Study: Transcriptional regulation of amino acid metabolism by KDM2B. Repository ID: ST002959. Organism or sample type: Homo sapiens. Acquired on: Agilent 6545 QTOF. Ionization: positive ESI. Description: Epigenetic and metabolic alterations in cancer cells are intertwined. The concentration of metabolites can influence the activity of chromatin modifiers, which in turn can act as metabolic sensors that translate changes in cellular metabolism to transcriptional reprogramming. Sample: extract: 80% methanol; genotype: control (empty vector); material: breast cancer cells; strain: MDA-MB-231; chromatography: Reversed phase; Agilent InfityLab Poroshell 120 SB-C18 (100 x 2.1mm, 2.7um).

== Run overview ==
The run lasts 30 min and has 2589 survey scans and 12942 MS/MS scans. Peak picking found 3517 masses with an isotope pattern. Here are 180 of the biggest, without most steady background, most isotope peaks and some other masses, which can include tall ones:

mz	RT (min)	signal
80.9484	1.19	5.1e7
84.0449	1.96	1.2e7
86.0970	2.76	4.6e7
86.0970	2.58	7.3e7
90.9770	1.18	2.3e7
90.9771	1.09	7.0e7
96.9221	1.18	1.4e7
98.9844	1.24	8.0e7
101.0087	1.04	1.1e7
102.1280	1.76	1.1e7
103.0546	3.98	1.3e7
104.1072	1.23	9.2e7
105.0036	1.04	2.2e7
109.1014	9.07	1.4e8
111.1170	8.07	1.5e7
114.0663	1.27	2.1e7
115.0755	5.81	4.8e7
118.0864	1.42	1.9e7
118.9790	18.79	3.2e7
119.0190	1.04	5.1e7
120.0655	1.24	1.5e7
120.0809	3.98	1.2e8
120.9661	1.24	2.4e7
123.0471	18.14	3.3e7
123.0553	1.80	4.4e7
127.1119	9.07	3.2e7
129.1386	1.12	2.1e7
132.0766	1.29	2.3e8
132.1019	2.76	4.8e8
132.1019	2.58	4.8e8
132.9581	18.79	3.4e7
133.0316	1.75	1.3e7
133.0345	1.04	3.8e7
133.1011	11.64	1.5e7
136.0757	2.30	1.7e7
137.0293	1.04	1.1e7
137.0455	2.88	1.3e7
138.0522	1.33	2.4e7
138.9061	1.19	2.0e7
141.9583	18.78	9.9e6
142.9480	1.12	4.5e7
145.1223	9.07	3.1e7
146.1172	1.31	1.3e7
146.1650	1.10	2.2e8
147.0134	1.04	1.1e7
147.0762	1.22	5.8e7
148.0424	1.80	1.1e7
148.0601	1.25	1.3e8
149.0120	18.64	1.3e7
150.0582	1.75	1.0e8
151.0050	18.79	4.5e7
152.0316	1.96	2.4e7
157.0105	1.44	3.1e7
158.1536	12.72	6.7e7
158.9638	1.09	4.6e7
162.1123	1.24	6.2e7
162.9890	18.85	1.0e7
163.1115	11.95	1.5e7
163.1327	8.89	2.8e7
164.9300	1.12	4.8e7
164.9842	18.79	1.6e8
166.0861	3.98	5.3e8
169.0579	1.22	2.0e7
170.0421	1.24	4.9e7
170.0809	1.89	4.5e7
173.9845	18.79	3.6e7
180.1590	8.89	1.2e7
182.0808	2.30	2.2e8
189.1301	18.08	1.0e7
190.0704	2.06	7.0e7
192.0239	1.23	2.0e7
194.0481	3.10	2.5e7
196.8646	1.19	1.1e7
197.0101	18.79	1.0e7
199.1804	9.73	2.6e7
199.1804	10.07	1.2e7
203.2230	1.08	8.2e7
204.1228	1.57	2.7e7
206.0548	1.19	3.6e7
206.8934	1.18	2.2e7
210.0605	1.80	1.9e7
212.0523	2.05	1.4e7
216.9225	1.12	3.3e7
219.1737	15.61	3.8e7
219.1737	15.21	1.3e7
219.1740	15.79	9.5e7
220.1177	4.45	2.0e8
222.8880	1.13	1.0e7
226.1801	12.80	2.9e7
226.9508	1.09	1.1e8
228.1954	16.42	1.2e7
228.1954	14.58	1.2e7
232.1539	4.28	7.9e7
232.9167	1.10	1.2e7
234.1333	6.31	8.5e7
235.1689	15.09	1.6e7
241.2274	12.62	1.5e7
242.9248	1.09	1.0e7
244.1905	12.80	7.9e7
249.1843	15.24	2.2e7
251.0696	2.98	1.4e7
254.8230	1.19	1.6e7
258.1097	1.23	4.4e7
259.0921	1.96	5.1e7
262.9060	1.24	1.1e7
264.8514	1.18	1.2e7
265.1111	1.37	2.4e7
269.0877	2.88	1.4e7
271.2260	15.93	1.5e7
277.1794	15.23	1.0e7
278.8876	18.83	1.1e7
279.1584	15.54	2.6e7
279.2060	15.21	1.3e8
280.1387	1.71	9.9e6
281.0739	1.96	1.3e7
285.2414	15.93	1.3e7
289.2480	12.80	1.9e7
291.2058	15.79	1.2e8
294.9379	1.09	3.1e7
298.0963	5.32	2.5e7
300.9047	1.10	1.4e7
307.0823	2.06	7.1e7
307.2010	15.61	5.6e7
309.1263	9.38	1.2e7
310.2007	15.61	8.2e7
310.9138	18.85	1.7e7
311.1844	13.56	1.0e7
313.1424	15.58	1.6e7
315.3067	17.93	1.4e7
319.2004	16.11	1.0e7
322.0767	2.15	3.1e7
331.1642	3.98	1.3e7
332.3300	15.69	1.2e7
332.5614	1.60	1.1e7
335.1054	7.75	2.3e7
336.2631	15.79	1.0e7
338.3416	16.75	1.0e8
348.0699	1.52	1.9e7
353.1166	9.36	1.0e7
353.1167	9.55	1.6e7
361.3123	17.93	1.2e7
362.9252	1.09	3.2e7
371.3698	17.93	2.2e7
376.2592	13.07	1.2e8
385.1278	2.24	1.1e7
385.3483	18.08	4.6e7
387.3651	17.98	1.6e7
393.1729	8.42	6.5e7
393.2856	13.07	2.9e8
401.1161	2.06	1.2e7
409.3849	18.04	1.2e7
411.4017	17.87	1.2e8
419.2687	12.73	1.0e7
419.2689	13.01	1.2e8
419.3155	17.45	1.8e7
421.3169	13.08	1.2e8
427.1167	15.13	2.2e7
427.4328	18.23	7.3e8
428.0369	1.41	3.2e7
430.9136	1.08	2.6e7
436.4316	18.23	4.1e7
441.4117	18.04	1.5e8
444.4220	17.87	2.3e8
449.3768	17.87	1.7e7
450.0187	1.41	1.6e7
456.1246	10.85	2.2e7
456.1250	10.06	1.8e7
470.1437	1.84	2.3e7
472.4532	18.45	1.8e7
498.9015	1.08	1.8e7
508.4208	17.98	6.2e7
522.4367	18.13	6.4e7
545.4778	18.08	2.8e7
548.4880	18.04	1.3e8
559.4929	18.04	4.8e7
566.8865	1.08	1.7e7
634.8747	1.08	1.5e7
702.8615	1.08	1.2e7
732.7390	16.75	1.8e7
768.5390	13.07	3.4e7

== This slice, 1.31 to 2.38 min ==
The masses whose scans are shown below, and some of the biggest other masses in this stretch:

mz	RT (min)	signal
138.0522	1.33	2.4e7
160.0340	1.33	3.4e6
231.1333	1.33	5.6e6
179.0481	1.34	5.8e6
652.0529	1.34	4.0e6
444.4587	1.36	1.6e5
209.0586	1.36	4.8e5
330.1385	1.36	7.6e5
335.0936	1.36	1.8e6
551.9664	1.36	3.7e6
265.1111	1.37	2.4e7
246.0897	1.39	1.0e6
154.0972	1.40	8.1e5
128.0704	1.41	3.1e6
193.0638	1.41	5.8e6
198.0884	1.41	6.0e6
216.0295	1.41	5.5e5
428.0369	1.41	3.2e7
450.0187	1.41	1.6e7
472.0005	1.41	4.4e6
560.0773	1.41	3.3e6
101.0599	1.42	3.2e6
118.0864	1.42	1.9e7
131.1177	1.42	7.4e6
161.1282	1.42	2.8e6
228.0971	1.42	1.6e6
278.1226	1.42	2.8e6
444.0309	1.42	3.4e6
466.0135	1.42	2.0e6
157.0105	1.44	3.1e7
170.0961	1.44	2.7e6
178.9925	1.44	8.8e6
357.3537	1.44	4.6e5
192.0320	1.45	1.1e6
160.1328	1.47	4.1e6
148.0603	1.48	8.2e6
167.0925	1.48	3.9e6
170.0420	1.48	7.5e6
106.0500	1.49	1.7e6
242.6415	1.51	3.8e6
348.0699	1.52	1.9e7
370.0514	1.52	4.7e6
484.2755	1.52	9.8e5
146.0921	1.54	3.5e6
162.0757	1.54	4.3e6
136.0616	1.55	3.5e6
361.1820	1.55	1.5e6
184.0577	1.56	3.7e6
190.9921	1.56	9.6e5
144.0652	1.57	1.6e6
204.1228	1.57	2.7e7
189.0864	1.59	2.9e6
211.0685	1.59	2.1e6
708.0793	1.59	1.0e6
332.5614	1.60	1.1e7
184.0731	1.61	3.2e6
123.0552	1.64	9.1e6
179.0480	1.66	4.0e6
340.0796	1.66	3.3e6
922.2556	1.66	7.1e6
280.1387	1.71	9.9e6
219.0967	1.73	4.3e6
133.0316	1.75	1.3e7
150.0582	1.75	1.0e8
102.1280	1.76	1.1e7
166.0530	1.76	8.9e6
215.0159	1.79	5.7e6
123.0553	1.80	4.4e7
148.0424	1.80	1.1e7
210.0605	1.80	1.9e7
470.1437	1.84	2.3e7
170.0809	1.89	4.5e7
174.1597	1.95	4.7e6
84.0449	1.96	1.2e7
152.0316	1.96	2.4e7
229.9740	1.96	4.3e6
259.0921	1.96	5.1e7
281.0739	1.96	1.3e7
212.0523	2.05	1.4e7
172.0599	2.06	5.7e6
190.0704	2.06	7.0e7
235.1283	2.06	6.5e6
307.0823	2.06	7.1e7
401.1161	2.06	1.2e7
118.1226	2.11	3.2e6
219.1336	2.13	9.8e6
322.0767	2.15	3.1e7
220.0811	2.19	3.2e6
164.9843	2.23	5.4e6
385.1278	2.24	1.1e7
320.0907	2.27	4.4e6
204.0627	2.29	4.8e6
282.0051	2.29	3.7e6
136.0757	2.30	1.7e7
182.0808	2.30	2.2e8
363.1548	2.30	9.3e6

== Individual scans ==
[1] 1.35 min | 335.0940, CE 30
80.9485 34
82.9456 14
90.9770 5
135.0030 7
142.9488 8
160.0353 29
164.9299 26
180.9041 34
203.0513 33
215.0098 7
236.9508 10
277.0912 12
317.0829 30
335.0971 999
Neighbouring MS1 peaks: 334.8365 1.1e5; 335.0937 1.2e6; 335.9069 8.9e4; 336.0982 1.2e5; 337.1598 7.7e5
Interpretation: C11H20NaO10+; most likely C11H20O10 as [M+Na]+. No structure assigned.

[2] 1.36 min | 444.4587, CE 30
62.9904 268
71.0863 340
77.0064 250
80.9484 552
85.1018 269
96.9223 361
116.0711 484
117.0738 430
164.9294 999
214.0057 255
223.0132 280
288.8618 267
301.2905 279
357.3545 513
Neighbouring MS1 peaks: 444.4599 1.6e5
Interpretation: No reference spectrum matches. No confident formula. Low-mass fragments fit 116.0711 C5H10NO2+, 85.1018 C6H13+, 71.0863 C5H11+.

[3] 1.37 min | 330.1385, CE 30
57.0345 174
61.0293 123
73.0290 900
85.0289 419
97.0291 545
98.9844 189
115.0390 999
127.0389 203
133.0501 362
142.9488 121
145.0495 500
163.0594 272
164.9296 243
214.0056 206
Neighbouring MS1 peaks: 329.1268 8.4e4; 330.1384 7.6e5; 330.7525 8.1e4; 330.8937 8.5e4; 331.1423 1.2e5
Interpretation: Elutes with scan 1, and together they fit one molecule, C11H20O10, as [M+Na]+ there and [M+NH4]+ here. That would make the ion C11H24NO10+.
Assigned peaks: 145.0495 C6H9O4+; 133.0501 C5H9O4+; 127.0389 C6H7O3+; 115.0390 C5H7O3+; 97.0291 C5H5O2+; 85.0289 C4H5O2+; 73.0290 C3H5O2+; 61.0293 C2H5O2+; 57.0345 C3H5O+
Candidates for C11H20O10 [M+NH4]+, with the chance of each: Vicianose, OC1COC(OCC2OC(O)C(O)C(O)C2O)C(O)C1O (0.34); Glcp-(1<->1)-Xylp, OCC1OC(OC2OCC(O)C(O)C2O)C(O)C(O)C1O (0.04); something else (0.62)

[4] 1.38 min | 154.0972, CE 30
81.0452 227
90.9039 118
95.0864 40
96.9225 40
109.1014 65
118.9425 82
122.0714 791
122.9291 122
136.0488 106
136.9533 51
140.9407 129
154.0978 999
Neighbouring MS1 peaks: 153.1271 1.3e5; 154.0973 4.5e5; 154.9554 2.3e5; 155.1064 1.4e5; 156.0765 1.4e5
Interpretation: C7H12N3O+; most likely C7H11N3O as [M+H]+. No structure assigned. Confidence 0.80.
Assigned peaks: 154.0978 C7H12N3O+ (precursor); 122.0714 C6H8N3+; 81.0452 C4H5N2+
Candidates for C7H11N3O [M+H]+, with the chance of each: 5-(methoxymethyl)-2-methylpyrimidin-4-amine, COCc1cnc(C)nc1N (0.14); something else (0.86)

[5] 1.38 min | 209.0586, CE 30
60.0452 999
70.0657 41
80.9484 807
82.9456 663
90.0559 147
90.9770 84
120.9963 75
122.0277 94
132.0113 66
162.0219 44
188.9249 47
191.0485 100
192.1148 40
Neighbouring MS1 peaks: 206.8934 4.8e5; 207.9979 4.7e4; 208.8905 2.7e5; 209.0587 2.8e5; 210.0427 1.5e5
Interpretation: [M+H]+ of C6H12N2O4S; a weak lead is Ser-Cys, NC(CO)C(=O)NC(CS)C(=O)O or something close to it. Much of the strong signal is not assigned to this ion.

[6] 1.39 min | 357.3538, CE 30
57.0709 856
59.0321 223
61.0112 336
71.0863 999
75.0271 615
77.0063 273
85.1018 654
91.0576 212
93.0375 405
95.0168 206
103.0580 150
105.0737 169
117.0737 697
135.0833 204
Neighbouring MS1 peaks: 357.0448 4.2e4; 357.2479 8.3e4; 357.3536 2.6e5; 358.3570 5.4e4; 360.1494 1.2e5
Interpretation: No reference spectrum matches. No confident formula. Low-mass fragments fit 85.1018 C6H13+, 71.0863 C5H11+.

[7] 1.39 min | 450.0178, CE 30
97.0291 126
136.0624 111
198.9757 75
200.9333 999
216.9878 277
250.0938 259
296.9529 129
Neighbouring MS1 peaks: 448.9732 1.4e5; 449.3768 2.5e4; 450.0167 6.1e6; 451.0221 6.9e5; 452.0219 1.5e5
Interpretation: Neutral formula C10H15N5O10P2 ([M+Na]+); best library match Adenosine 5'-diphosphate, SMILES Nc1ncnc2c1ncn2C1OC(COP(=O)(O)OP(=O)(O)O)C(O)C1O. (Purine nucleotides).
Assigned peaks: 216.9878 C5H7NaO6P+; 198.9757 C2H4N2O7P+; 136.0624 C5H6N5+ protonated adenine; 97.0291 C5H5O2+

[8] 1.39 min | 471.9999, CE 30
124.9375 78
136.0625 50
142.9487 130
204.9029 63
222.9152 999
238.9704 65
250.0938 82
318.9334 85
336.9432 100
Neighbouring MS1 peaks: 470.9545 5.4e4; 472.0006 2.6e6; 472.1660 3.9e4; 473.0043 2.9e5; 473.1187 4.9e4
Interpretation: Elutes with scan 7, and together they fit one molecule, C10H15N5O10P2, as [M+Na]+ there and [M+2Na-H]+ here. Without that clue: Likely inorganic or metal-containing ion. Confidence 0.80.

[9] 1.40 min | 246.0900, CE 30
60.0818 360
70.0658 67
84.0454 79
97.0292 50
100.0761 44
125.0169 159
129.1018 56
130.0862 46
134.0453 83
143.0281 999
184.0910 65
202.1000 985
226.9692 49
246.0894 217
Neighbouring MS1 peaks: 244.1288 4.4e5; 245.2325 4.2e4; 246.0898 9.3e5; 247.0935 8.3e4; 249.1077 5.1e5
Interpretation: C9H16N3O3S+; most likely C9H16N3O3S as [M]+. No structure assigned. Confidence 0.74.
Assigned peaks: 246.0894 C9H16N3O3S+ (precursor); 184.0910 C8H14N3S+; 143.0281 C5H7N2OS+; 130.0862 C6H12NO2+; 129.1018 C6H13N2O+; 125.0169 C5H5N2S+; 100.0761 C5H10NO+; 97.0292 C5H5O2+; 84.0454 C4H6NO+; 70.0658 C4H8N+; 60.0818 C3H10N+
Candidates, with the chance of each: C[N+](C)(C)C(C(=O)[O-])C(O)c1c[nH]c(=S)[nH]1 as [M]+ (0.18); C[N+](C)(C)C(Cc1cnc(SO)[nH]1)C(=O)O as [M]+ (0.06); something else (0.76)

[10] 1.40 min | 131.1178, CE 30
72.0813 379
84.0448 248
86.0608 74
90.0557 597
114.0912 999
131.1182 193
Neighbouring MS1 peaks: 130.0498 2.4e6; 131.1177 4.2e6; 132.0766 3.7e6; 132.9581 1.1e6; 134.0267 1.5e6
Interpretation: Tentative composition C6H15N2O+. The call may need more than this one scan. Confidence 0.84.
Assigned peaks: 131.1182 C6H15N2O+ (precursor); 114.0912 C6H12NO+; 86.0608 C4H8NO+; 72.0813 C4H10N+
Candidates for C6H14N2O [M+H]+, with the chance of each: N-acetylputrescine, CC(=O)NCCCCN (0.44); something else (0.56)

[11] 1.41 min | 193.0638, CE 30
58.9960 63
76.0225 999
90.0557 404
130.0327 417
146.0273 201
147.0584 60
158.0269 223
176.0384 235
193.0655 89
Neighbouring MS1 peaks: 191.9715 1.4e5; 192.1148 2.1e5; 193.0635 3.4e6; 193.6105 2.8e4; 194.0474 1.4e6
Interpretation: [M+H]+ of C6H12N2O3S; a weak lead is Cysteinyl-Alanine, CC(NC(=O)C(N)CS)C(=O)O or something close to it. Confidence 0.53. Class: Carboxylic acids and derivatives.
Assigned peaks: 193.0655 C6H13N2O3S+ (precursor); 176.0384 C6H10NO3S+; 158.0269 C6H8NO2S+; 147.0584 C5H11N2OS+; 146.0273 C5H8NO2S+; 130.0327 C5H8NOS+; 90.0557 C3H8NO2+; 76.0225 C2H6NS+; 58.9960 C2H3S+

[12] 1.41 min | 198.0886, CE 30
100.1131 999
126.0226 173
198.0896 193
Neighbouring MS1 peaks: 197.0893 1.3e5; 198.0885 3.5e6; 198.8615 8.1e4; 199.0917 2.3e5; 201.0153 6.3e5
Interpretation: The ion is C8H17KNO2+. Another ion of the same compound would help confirm this. Confidence 0.98.
Assigned peaks: 198.0896 C8H17KNO2+ (precursor); 100.1131 C6H14N+

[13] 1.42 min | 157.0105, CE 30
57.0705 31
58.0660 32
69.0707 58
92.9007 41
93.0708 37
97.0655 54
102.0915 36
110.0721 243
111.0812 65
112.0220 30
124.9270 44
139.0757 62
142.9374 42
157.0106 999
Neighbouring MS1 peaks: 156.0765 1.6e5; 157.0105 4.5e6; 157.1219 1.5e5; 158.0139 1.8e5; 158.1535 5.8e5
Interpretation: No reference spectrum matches. No confident formula.

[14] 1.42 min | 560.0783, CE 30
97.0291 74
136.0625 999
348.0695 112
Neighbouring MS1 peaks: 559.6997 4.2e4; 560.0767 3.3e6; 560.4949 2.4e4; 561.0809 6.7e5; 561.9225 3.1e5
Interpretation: Adenosine 5'-diphosphoribose, Nc1ncnc2c1ncn2C1OC(COP(=O)(O)OP(=O)(O)OCC(O)C(O)C(O)C=O)C(O)C1O or a close isomer (C15H23N5O14P2, [M+H]+). Confidence 1.00. Class: Purine nucleotides.
Assigned peaks: 136.0625 C5H6N5+; 97.0291 C5H5O2+
Candidates for C15H23N5O14P2 [M+H]+, with the chance of each: Adenosine 5'-diphosphoribose, Nc1ncnc2c1ncn2C1OC(COP(=O)(O)OP(=O)(O)OCC2OC(O)C(O)C2O)C(O)C1O (0.13); something else (0.87)

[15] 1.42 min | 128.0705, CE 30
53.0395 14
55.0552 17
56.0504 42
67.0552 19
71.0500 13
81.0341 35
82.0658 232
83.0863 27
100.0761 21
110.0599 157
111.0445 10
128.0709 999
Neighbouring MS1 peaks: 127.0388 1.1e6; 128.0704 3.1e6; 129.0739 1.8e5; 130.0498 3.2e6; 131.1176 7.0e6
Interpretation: The ion is C6H10NO2+. Confidence 1.00.
Assigned peaks: 128.0709 C6H10NO2+ (precursor); 111.0445 C6H7O2+; 110.0599 C6H8NO+; 100.0761 C5H10NO+; 82.0658 C5H8N+; 81.0341 C5H5O+; 71.0500 C4H7O+; 67.0552 C5H7+; 56.0504 C3H6N+; 55.0552 C4H7+; 53.0395 C4H5+

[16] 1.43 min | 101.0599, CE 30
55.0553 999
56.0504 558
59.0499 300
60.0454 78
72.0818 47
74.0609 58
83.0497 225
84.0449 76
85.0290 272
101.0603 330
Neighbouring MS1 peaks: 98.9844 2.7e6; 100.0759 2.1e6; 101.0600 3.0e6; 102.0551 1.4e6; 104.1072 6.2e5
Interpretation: C5H9O2+; most likely C5H8O2 as [M+H]+. No structure assigned. Confidence 0.96.
Assigned peaks: 101.0603 C5H9O2+ (precursor); 85.0290 C4H5O2+; 83.0497 C5H7O+; 59.0499 C3H7O+; 55.0553 C4H7+
Candidates for C5H8O2 [M+H]+, with the chance of each: 5-valerolactone, O=C1CCCCO1 (0.48); 4-pentenoic acid, C=CCCC(=O)O (0.05); Gamma-Valerolactone, CC1CCC(=O)O1 (0.05); Glutaraldehyde, O=CCCCC=O (0.03); something else (0.39)

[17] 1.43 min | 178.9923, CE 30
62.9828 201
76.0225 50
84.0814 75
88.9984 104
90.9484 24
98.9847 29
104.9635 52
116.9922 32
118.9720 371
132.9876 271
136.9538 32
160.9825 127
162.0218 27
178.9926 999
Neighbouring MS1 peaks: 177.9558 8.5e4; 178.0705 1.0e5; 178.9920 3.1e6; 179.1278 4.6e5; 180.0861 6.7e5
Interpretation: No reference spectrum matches. No confident formula. Losses from the precursor: H2O to 160.9825, CH2O2 to 132.9876, C2H4O2 to 118.9720.

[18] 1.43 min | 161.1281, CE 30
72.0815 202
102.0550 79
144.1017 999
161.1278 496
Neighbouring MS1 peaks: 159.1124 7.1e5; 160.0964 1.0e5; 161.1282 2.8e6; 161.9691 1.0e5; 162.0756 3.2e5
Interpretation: The ion is C7H17N2O2+. Confidence 1.00.
Assigned peaks: 161.1278 C7H17N2O2+ (precursor); 144.1017 C7H14NO2+; 102.0550 C4H8NO2+; 72.0815 C4H10N+

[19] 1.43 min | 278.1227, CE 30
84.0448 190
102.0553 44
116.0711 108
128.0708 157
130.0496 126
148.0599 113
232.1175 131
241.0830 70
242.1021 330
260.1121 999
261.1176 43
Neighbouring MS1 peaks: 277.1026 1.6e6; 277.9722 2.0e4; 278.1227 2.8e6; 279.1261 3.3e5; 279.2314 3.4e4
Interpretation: Tentative composition C11H20NO7+. The call may need more than this one scan.

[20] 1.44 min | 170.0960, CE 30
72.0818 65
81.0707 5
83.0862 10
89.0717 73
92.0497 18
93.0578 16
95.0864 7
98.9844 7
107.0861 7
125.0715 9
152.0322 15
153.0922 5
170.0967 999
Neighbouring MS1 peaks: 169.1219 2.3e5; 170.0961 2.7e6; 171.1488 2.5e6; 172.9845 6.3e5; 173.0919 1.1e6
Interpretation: The ion is C12H12N+.

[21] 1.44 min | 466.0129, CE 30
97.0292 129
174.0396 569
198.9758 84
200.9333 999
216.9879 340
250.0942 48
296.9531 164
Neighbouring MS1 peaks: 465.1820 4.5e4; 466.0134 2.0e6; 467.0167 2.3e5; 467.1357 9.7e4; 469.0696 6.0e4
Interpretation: The ion is C10H15N5NaO11P2+. Confidence 0.97. Class: Purine nucleotides.
Assigned peaks: 250.0942 C10H12N5O3+; 216.9879 C5H7NaO6P+; 198.9758 C2H4N2O7P+; 97.0292 C5H5O2+

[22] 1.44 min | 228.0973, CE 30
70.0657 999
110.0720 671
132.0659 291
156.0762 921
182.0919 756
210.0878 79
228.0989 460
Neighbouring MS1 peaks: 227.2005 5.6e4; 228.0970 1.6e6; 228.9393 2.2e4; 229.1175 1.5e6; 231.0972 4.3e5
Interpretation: Likely 2-(1-carboxyethylamino)-3-(1H-imidazol-5-yl)propanoic acid, CC(NC(Cc1cnc[nH]1)C(=O)O)C(=O)O or a close isomer (C9H13N3O4, [M+H]+). Confidence 0.76. Class: Carboxylic acids and derivatives.
Assigned peaks: 228.0989 C9H14N3O4+ (precursor); 210.0878 C9H12N3O3+; 132.0659 C5H10NO3+; 110.0720 C5H8N3+; 70.0657 C4H8N+

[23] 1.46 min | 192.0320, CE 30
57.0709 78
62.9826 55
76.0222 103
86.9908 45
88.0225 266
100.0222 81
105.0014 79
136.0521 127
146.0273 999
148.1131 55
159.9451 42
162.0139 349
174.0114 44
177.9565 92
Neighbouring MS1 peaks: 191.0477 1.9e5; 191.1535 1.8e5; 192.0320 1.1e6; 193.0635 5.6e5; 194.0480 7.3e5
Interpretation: C6H10NO4S+; most likely C6H9NO4S as [M+H]+. No structure assigned. Confidence 0.96. Class: Carboxylic acids and derivatives.
Assigned peaks: 146.0273 C5H8NO2S+; 105.0014 C3H5O2S+; 100.0222 C4H6NS+; 88.0225 C3H6NS+; 86.9908 C3H3OS+; 76.0222 C2H6NS+; 57.0709 C4H9+

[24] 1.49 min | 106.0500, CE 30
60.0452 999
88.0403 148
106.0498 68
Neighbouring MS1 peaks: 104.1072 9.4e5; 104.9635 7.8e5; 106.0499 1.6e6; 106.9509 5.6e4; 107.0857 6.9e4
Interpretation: SERINE, NC(CO)C(=O)O; C3H7NO3, [M+H]+. No standard was run. Confidence 0.92. Class: Carboxylic acids and derivatives.
Assigned peaks: 106.0498 C3H8NO3+ (precursor); 88.0403 C3H6NO2+; 60.0452 C2H6NO+
Candidates for C3H7NO3 [M+H]+, with the chance of each: SERINE, NC(CO)C(=O)O (0.92); something else (0.08)

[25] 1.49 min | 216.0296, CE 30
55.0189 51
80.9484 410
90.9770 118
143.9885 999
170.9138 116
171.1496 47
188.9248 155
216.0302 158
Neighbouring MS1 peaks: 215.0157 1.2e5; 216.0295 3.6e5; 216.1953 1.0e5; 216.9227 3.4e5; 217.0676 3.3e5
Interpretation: C6H11NNaO4S+; most likely C6H11NO4S as [M+Na]+. No structure assigned. Confidence 0.89. Class: Carboxylic acids and derivatives. Another ion of the same compound would help confirm this.
Assigned peaks: 216.0302 C6H11NNaO4S+ (precursor); 55.0189 C3H3O+

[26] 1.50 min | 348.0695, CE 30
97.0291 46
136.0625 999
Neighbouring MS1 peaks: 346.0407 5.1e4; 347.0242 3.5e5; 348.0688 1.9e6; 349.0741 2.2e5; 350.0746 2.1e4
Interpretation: [M+H]+ of C10H14N5O7P, probably adenosine 5'-monophosphate, Nc1ncnc2c1ncn2C1OC(COP(=O)(O)O)C(O)C1O. Confidence 0.79. Class: Purine nucleotides.
Assigned peaks: 136.0625 C5H6N5+ protonated adenine; 97.0291 C5H5O2+
Candidates for C10H14N5O7P [M+H]+, with the chance of each: adenosine 5'-monophosphate, Nc1ncnc2c1ncn2C1OC(COP(=O)(O)O)C(O)C1O (0.79); 2'-Adenylic acid, Nc1ncnc2c1ncn2C1OC(CO)C(O)C1OP(=O)(O)O (0.05); 3'-AMP, Nc1ncnc2c1ncn2C1OC(CO)C(OP(=O)(O)O)C1O (0.04); 7-(5-O-phosphono-ribofuranosyl)-7H-purin-2-amine, N=c1nc2ncn(C3OC(COP(=O)(O)O)C(O)C3O)c2c[nH]1 (0.03); something else (0.09)

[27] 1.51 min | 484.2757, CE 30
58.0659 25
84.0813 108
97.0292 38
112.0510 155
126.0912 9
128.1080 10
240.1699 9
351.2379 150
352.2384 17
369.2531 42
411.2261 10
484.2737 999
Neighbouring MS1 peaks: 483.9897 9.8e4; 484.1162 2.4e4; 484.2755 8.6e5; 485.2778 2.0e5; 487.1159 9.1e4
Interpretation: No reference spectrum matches. No confident formula. Low-mass fragments fit 128.1080 C7H14NO+, 112.0510 C4H6N3O+, 97.0292 C5H5O2+, 84.0813 C5H10N+. Commonly read as 84.0813 (lysine or pipecolate immonium), though other structures fit.

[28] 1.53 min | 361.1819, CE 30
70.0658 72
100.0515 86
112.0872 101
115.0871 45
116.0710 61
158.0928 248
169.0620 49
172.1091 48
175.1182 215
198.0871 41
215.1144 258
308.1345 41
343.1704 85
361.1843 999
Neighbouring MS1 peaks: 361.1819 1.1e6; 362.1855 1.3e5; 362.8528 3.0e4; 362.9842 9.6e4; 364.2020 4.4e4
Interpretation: C13H25N6O6+; most likely C13H24N6O6 as [M+H]+. No structure assigned. Confidence 0.92. Class: Polypeptides.
Assigned peaks: 361.1843 C13H25N6O6+ (precursor); 215.1144 C8H15N4O3+; 198.0871 C6H10N6O2+•; 172.1091 C7H14N3O2+; 169.0620 C7H9N2O3+; 158.0928 C6H12N3O2+; 116.0710 C5H10NO2+; 115.0871 C5H11N2O+; 112.0872 C5H10N3+; 100.0515 C3H6N3O+; 70.0658 C4H8N+

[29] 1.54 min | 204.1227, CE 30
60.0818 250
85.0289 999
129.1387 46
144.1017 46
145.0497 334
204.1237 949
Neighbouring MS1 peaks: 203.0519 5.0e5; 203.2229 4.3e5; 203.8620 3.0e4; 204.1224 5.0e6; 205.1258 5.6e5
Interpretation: C9H18NO4, seen as [M]+. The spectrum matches Acetylcarnitine, CC(=O)OC(CC(=O)O)C[N+](C)(C)C (MSI level 2). (Lipids and lipid-like molecules > Fatty Acyls).
Assigned peaks: 204.1237 C9H18NO4+ (precursor); 145.0497 C6H9O4+ (*CC(CC(=O)O)OC(C)=O); 144.1017 C7H14NO2+; 85.0289 C4H5O2+ acylcarnitine marker; 60.0818 C3H10N+ protonated trimethylamine

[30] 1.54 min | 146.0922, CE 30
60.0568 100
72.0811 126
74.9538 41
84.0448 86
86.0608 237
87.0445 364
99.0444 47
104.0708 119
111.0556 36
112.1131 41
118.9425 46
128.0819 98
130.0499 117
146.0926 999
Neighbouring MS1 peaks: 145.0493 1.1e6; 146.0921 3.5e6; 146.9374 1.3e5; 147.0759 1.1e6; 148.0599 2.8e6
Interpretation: Formula C5H11N3O2, ion [M+H]+. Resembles 4-guanidinobutanoic acid (NC(N)=NCCCC(=O)O) but not peak for peak; possibly an isomer. Compound class: Carboxylic acids and derivatives.
Assigned peaks: 146.0926 C5H12N3O2+ (precursor); 128.0819 C5H10N3O+; 111.0556 C5H7N2O+; 104.0708 C4H10NO2+; 87.0445 C4H7O2+; 86.0608 C4H8NO+; 72.0811 C4H10N+

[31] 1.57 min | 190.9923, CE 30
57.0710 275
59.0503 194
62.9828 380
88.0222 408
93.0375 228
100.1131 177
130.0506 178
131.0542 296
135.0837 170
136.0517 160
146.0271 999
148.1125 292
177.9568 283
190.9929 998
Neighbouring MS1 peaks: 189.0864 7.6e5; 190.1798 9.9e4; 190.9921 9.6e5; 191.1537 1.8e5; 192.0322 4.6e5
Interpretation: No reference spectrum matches. No confident formula.

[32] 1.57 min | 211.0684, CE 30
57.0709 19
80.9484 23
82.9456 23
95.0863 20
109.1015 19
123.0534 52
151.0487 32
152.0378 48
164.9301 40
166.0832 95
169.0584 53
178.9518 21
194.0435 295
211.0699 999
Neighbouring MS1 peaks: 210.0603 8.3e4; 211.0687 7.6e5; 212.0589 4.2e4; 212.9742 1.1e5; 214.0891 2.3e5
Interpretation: Aceglutamide, CC(=O)NC(CCC(N)=O)C(=O)O; C7H12N2O4, [M+Na]+. No standard was run. Confidence 0.91. Class: Carboxylic acids and derivatives.
Assigned peaks: 211.0699 C7H12N2NaO4+ (precursor); 194.0435 C7H9NNaO4+; 169.0584 C5H10N2NaO3+; 151.0487 C5H8N2NaO2+; 123.0534 C4H8N2NaO+; 95.0863 C7H11+; 57.0709 C4H9+
Candidates for C7H12N2O4 [M+Na]+, with the chance of each: Aceglutamide, CC(=O)NC(CCC(N)=O)C(=O)O (0.91); something else (0.09)

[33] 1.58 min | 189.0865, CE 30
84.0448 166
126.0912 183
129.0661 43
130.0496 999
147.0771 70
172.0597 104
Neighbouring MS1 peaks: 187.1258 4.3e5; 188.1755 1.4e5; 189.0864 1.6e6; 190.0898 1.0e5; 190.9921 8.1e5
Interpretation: Elutes with scan 32, and together they fit one molecule, C7H12N2O4, as [M+Na]+ there and [M+H]+ here. That would make the ion C7H13N2O4+.
Assigned peaks: 147.0771 C5H11N2O3+; 130.0496 C5H8NO3+; 129.0661 C5H9N2O2+; 84.0448 C4H6NO+

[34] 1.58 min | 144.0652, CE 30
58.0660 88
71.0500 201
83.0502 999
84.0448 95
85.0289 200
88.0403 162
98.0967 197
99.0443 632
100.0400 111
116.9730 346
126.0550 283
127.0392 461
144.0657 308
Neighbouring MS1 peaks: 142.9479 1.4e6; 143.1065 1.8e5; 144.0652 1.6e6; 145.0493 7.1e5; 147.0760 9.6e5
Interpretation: The ion is C6H10NO3+. Confidence 1.00.
Assigned peaks: 144.0657 C6H10NO3+ (precursor); 127.0392 C6H7O3+; 126.0550 C6H8NO2+; 100.0400 C4H6NO2+; 99.0443 C5H7O2+; 88.0403 C3H6NO2+; 85.0289 C4H5O2+; 84.0448 C4H6NO+; 83.0502 C5H7O+; 71.0500 C4H7O+; 58.0660 C3H8N+

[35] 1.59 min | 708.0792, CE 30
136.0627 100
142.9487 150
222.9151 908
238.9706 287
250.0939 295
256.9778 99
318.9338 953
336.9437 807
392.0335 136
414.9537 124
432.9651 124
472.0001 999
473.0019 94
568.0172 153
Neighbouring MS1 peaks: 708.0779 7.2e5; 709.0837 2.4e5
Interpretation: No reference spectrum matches. No confident formula. Low-mass fragments fit 136.0627 C5H6N5+.

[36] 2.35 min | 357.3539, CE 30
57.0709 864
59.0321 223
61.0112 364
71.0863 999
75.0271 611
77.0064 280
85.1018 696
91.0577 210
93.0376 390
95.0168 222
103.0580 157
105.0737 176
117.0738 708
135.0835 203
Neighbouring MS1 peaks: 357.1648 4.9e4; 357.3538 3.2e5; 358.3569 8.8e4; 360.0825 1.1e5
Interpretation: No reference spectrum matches. No confident formula. Low-mass fragments fit 85.1018 C6H13+, 71.0863 C5H11+.

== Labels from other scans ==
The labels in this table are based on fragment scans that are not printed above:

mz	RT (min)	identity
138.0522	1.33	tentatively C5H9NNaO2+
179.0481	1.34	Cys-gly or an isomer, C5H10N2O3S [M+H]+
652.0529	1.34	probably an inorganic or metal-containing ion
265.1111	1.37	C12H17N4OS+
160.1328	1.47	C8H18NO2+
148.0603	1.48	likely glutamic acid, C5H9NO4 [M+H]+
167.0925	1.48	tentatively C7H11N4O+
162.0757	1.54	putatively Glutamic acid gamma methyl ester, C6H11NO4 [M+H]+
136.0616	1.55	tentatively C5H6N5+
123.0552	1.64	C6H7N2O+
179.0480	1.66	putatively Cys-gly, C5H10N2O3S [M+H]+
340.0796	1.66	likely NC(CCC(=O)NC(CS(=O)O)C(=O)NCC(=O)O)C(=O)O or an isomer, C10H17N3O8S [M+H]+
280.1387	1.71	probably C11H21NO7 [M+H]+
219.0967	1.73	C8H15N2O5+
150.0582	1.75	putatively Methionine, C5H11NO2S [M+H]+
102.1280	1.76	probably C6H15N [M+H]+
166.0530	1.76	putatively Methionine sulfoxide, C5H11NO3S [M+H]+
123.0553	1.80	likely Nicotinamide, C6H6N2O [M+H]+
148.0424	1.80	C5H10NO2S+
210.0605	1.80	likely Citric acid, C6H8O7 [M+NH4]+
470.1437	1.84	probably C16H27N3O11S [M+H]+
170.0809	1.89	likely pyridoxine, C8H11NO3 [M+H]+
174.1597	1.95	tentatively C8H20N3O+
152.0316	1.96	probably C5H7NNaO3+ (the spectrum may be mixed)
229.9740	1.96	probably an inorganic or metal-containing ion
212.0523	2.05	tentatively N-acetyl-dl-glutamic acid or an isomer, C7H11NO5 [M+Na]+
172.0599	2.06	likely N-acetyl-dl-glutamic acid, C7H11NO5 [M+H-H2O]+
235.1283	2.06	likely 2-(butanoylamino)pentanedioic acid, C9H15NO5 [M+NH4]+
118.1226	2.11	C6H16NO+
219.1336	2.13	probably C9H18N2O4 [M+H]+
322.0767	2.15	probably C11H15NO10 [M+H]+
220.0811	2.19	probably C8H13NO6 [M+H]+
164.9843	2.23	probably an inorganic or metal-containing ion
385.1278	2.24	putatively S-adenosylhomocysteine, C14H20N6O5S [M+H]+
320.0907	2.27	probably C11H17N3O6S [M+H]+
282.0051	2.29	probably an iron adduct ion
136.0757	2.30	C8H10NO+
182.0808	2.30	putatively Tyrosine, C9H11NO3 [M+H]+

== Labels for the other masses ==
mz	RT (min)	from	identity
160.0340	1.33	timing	probably [M+2Na-H]+ of the molecule that gives 138.0522 (tentatively C5H9NO2)
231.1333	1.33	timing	probably [2M+H]+ of the molecule that gives 138.0522 (tentatively C5H9NO2)
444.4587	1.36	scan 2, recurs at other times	unknown (perhaps background, or a peak's tail)
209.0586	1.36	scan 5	tentatively Ser-Cys or an isomer, C6H12N2O4S [M+H]+ (the spectrum may be mixed)
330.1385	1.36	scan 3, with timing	probably [M+NH4]+ of the molecule that gives 335.0936 (C11H20O10)
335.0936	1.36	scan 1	probably C11H20O10 [M+Na]+
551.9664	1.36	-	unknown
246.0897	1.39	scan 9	probably C9H16N3O3S [M]+
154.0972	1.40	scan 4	probably C7H11N3O [M+H]+
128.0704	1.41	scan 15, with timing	C6H10NO2+, probably an in-source fragment of the molecule that gives 278.1226 (tentatively C11H20NO7+)
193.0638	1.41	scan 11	tentatively Cysteinyl-Alanine or an isomer, C6H12N2O3S [M+H]+
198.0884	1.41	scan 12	probably C8H17KNO2+
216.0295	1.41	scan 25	probably C6H11NO4S [M+Na]+
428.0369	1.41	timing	probably [M+H]+ of the molecule that gives 450.0187 (putatively Adenosine 5'-diphosphate)
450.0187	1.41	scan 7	putatively Adenosine 5'-diphosphate, C10H15N5O10P2 [M+Na]+
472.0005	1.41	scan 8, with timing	probably [M+2Na-H]+ of the molecule that gives 450.0187 (putatively Adenosine 5'-diphosphate)
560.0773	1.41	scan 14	Adenosine 5'-diphosphoribose or an isomer, C15H23N5O14P2 [M+H]+
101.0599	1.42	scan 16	probably C5H8O2 [M+H]+
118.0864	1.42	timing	probably [M+NH4]+ of the molecule that gives 101.0599 (C5H8O2)
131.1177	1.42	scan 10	tentatively C6H15N2O+
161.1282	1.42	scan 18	C7H17N2O2+
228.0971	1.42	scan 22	likely 2-(1-carboxyethylamino)-3-(1H-imidazol-5-yl)propanoic acid or an isomer, C9H13N3O4 [M+H]+
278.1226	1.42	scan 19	tentatively C11H20NO7+
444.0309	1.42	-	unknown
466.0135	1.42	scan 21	C10H15N5NaO11P2+
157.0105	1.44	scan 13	unknown
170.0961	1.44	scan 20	probably C12H12N+
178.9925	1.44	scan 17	unknown
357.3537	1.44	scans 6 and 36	unknown
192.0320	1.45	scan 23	probably C6H9NO4S [M+H]+
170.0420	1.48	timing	probably [M+Na]+ of the molecule that gives 148.0603 (likely glutamic acid)
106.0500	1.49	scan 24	SERINE, C3H7NO3 [M+H]+
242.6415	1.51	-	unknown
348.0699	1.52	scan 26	likely adenosine 5'-monophosphate, C10H14N5O7P [M+H]+
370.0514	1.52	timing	probably [M+Na]+ of the molecule that gives 348.0699 (likely adenosine 5'-monophosphate)
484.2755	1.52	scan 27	unknown
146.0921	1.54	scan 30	tentatively 4-guanidinobutanoic acid or an isomer, C5H11N3O2 [M+H]+
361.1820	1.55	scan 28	probably C13H24N6O6 [M+H]+
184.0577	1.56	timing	probably [M+Na]+ of the molecule that gives 162.0757 (putatively Glutamic acid gamma methyl ester)
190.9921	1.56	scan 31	unknown
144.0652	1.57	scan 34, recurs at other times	C6H10NO3+ (perhaps background, or a peak's tail)
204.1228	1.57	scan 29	putatively Acetylcarnitine, C9H18NO4 [M]+
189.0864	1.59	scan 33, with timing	probably [M+H]+ of the molecule that gives 211.0685 (Aceglutamide)
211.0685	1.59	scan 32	Aceglutamide, C7H12N2O4 [M+Na]+
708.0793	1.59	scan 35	unknown
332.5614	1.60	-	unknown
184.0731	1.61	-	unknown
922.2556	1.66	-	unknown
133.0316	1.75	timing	probably [M+H-NH3]+ of the molecule that gives 150.0582 (putatively Methionine)
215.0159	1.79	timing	probably [M+Na]+ of the molecule that gives 210.0605 (likely Citric acid)
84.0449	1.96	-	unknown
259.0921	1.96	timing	probably [2M+H]+ of the molecule that gives 152.0316 (C5H7NO3)
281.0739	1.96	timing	probably [2M+Na]+ of the molecule that gives 152.0316 (C5H7NO3)
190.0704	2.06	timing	probably [M+H]+ of the molecule that gives 172.0599 (likely N-acetyl-dl-glutamic acid)
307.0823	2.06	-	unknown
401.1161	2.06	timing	probably [2M+Na]+ of the molecule that gives 172.0599 (likely N-acetyl-dl-glutamic acid)
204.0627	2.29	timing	probably [M+Na]+ of the molecule that gives 182.0808 (putatively Tyrosine)
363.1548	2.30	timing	probably [2M+H]+ of the molecule that gives 182.0808 (putatively Tyrosine)

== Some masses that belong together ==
- At 1.33 min, 3 masses probably come from one molecule, C5H9NO2: 138.0522 [M+Na]+, 160.0340 [M+2Na-H]+ and 231.1333 [2M+H]+.
- At 1.36 min, 2 masses probably come from one molecule, C11H20O10: 335.0936 [M+Na]+ and 330.1385 [M+NH4]+.
- At 1.41 min, 3 masses probably come from one molecule, putatively Adenosine 5'-diphosphate (C10H15N5O10P2): 450.0187 [M+Na]+, 428.0369 [M+H]+ and 472.0005 [M+2Na-H]+.
- At 1.42 min, 2 masses probably come from one molecule, C5H8O2: 101.0599 [M+H]+ and 118.0864 [M+NH4]+.
- At 1.48 min, 2 masses probably come from one molecule, likely glutamic acid (C5H9NO4): 148.0603 [M+H]+ and 170.0420 [M+Na]+.
- At 1.52 min, 2 masses probably come from one molecule, likely adenosine 5'-monophosphate (C10H14N5O7P): 348.0699 [M+H]+ and 370.0514 [M+Na]+.
- At 1.54 min, 2 masses probably come from one molecule, putatively Glutamic acid gamma methyl ester (C6H11NO4): 162.0757 [M+H]+ and 184.0577 [M+Na]+.
- At 1.59 min, 2 masses probably come from one molecule, Aceglutamide (C7H12N2O4): 211.0685 [M+Na]+ and 189.0864 [M+H]+.
- At 1.75 min, 2 masses probably come from one molecule, putatively Methionine (C5H11NO2S): 150.0582 [M+H]+ and 133.0316 [M+H-NH3]+.
- At 1.80 min, 2 masses probably come from one molecule, likely Citric acid (C6H8O7): 210.0605 [M+NH4]+ and 215.0159 [M+Na]+.
- At 1.96 min, 3 masses probably come from one molecule, C5H7NO3: 152.0316 [M+Na]+, 259.0921 [2M+H]+ and 281.0739 [2M+Na]+.
- At 2.06 min, 3 masses probably come from one molecule, likely N-acetyl-dl-glutamic acid (C7H11NO5): 172.0599 [M+H-H2O]+, 190.0704 [M+H]+ and 401.1161 [2M+Na]+.
- At 2.30 min, 3 masses probably come from one molecule, putatively Tyrosine (C9H11NO3): 182.0808 [M+H]+, 204.0627 [M+Na]+ and 363.1548 [2M+H]+.